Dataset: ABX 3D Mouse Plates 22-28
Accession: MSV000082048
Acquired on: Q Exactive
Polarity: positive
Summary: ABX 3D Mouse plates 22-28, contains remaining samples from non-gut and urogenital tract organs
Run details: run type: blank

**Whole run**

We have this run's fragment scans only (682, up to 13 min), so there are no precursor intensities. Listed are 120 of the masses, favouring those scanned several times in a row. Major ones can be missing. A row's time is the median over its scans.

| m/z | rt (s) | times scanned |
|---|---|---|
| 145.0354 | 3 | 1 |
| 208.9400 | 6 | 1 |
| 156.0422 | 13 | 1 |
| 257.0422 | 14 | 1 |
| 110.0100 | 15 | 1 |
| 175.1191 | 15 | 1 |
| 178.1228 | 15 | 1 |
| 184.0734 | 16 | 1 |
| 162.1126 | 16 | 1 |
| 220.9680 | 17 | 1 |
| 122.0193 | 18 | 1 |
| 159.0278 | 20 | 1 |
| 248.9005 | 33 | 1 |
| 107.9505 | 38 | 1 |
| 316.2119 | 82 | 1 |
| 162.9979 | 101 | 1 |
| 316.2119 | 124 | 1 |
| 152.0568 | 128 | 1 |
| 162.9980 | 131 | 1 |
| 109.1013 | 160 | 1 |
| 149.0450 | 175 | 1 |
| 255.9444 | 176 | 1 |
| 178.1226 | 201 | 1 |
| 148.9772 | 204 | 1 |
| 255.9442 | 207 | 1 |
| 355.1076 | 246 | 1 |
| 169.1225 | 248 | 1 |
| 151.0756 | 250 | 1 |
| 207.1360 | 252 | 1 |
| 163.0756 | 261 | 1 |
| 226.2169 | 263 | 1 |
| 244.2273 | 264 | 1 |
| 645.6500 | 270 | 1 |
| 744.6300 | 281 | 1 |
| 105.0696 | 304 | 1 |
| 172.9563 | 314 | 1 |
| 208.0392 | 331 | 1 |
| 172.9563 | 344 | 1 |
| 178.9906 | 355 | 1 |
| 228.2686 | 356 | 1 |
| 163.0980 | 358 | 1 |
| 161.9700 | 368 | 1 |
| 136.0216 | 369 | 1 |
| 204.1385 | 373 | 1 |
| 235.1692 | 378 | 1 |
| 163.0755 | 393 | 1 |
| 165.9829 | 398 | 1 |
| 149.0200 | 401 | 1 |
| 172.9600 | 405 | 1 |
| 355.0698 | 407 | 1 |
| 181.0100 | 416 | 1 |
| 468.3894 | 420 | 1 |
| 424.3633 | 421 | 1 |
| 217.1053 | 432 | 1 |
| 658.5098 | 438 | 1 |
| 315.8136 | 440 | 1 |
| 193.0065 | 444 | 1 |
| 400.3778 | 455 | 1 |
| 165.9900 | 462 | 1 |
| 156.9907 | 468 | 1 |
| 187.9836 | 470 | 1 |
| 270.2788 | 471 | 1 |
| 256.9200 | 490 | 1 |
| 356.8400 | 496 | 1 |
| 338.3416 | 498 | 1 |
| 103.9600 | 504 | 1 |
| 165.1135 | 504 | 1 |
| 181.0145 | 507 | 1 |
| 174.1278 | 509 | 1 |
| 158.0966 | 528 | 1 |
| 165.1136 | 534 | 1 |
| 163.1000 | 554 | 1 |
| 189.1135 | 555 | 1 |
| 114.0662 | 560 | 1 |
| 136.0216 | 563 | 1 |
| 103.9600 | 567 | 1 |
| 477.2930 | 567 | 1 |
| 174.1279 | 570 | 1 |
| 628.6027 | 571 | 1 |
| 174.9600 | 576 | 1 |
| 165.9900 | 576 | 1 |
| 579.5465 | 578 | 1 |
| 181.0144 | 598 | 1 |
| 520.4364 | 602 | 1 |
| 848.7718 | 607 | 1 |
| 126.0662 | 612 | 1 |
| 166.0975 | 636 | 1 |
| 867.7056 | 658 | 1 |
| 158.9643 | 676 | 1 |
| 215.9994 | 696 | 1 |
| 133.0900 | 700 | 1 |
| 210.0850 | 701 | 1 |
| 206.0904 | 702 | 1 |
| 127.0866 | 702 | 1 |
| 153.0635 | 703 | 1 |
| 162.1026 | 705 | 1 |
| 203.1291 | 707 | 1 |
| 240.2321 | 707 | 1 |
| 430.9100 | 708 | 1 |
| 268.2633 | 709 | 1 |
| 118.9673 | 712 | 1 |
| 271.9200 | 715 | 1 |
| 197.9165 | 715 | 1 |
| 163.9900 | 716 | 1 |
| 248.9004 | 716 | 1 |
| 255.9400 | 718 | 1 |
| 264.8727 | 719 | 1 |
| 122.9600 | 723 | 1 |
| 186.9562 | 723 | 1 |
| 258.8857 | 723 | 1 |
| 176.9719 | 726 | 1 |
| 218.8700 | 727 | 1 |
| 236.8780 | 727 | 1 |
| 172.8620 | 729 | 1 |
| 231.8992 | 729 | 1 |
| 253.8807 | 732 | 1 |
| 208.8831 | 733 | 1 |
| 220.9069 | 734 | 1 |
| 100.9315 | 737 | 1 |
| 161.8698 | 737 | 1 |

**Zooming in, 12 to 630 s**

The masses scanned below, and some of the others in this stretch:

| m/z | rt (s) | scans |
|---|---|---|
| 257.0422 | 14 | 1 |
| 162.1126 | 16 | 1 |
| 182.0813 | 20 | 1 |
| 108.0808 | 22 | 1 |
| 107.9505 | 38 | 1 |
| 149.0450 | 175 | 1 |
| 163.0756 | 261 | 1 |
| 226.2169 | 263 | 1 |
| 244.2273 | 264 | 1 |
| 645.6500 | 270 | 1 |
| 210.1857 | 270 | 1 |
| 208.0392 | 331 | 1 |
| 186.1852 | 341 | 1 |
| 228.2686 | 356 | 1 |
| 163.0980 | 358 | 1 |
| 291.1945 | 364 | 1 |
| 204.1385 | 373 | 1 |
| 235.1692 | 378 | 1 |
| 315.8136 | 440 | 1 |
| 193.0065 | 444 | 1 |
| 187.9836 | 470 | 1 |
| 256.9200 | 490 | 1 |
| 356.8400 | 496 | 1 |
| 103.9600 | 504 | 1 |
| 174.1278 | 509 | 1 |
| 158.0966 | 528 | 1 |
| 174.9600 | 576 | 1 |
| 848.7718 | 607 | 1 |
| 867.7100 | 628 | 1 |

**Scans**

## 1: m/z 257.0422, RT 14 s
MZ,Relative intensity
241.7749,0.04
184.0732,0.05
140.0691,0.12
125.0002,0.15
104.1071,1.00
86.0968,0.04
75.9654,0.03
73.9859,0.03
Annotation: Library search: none. No confident formula. Mass differences fit C5H8O4 to 125.0002.

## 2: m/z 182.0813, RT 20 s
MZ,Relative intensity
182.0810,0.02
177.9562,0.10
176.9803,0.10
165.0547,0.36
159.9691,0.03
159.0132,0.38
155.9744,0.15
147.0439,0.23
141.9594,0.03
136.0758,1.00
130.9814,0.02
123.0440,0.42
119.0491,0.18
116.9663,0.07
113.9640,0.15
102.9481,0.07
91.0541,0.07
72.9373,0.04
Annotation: Likely Tyrosine, NC(Cc1ccc(O)cc1)C(=O)O (C9H11NO3, [M+H]+).
Candidates for C9H11NO3 [M+H]+, with the chance of each:
- 85% Tyrosine, NC(Cc1ccc(O)cc1)C(=O)O
- 15% none of these
Peaks:
- 91.0541 C7H7+ benzyl/tropylium
- 119.0491 C8H7O+
- 123.0440 C7H7O2+
- 136.0758 C8H10NO+ tyrosine immonium
- 147.0439 C9H7O2+
- 165.0547 C9H9O3+
- 182.0810 C9H12NO3+ precursor

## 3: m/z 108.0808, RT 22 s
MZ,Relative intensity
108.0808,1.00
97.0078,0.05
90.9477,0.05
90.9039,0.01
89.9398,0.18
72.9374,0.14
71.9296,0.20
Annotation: Ion formula probably C7H10N+.

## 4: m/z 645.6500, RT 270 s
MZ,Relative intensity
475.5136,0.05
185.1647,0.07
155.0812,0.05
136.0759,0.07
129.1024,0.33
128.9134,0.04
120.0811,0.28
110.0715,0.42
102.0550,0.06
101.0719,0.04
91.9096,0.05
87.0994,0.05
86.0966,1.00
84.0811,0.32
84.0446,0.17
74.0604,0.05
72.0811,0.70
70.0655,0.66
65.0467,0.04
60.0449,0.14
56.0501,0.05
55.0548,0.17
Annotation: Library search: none. No confident formula.

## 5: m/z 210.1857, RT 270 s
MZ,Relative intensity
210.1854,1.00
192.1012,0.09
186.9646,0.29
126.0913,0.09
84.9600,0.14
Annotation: Composition C13H24NO+; not identified further. A better scan would help confirm this.

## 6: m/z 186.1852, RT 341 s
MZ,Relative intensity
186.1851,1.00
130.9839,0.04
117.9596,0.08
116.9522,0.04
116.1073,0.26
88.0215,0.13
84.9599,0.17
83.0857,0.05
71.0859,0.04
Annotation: C11H24NO+; most likely C11H23NO as [M+H]+. No structure assigned.

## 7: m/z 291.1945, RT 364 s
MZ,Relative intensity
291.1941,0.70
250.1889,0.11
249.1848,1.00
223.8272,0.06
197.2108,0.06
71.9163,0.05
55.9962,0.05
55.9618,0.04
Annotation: Ion formula probably C18H27O3+.
Peaks:
- 249.1848 C16H25O2+
- 291.1941 C18H27O3+ precursor

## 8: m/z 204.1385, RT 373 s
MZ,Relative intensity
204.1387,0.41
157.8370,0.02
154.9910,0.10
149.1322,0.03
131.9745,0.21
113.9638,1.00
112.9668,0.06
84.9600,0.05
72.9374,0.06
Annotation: Ion formula probably C13H18NO+. Another ion of the same compound would help confirm this. Much of the strong signal is not assigned to this ion.

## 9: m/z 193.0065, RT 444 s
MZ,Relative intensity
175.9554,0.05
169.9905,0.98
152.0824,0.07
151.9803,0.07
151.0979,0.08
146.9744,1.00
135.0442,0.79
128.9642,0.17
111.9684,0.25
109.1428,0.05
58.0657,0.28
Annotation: Probably not a sample metabolite as such: iron adduct ion, FeC7H9N2O+.

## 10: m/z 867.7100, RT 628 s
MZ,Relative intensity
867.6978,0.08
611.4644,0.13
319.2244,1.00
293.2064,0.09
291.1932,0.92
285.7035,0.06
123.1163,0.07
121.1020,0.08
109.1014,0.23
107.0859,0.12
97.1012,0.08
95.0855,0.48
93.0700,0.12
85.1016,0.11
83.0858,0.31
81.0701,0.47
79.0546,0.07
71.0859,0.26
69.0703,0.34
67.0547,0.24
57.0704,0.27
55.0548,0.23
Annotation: C53H96NaO7+; most likely C53H96O7 as [M+Na]+. No structure assigned. A better scan would help confirm this.
Peaks:
- 55.0548 C4H7+
- 57.0704 C4H9+
- 67.0547 C5H7+
- 69.0703 C5H9+
- 71.0859 C5H11+
- 79.0546 C6H7+
- 81.0701 C6H9+
- 83.0858 C6H11+
- 85.1016 C6H13+
- 93.0700 C7H9+
- 95.0855 C7H11+
- 97.1012 C7H13+
- 107.0859 C8H11+
- 109.1014 C8H13+
- 121.1020 C9H13+
- 123.1163 C9H15+
- 291.1932 C16H28NaO3+
- 319.2244 C18H32NaO3+
- 611.4644 C37H64NaO5+
- 867.6978 C53H96NaO7+ precursor

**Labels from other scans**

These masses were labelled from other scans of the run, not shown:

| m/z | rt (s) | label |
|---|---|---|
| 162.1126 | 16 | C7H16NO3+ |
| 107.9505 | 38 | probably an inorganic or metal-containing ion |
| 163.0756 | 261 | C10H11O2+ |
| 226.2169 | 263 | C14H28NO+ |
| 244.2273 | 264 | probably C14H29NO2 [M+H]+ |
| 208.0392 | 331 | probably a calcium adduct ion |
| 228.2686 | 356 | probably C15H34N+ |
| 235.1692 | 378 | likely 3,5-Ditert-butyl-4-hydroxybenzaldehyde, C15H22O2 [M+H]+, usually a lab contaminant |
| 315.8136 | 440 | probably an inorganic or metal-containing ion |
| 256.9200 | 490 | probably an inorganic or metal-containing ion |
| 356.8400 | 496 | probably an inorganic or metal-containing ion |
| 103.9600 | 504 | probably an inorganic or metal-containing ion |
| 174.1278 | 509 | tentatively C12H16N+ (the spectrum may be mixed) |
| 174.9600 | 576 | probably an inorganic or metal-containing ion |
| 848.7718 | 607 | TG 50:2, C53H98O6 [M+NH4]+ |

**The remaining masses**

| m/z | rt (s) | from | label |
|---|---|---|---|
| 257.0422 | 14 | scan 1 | unknown |
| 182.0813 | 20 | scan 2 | likely Tyrosine, C9H11NO3 [M+H]+ |
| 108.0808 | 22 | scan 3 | tentatively C7H10N+ |
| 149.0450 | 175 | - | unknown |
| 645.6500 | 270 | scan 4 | unknown |
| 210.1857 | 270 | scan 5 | probably C13H24NO+ |
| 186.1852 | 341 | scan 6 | probably C11H23NO [M+H]+ |
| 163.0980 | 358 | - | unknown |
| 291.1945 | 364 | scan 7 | tentatively C18H27O3+ |
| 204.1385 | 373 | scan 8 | tentatively C13H18NO+ (the spectrum may be mixed) |
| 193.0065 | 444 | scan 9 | probably an iron adduct ion |
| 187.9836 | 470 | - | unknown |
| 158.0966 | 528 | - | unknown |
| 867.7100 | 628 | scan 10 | probably C53H96O7 [M+Na]+ |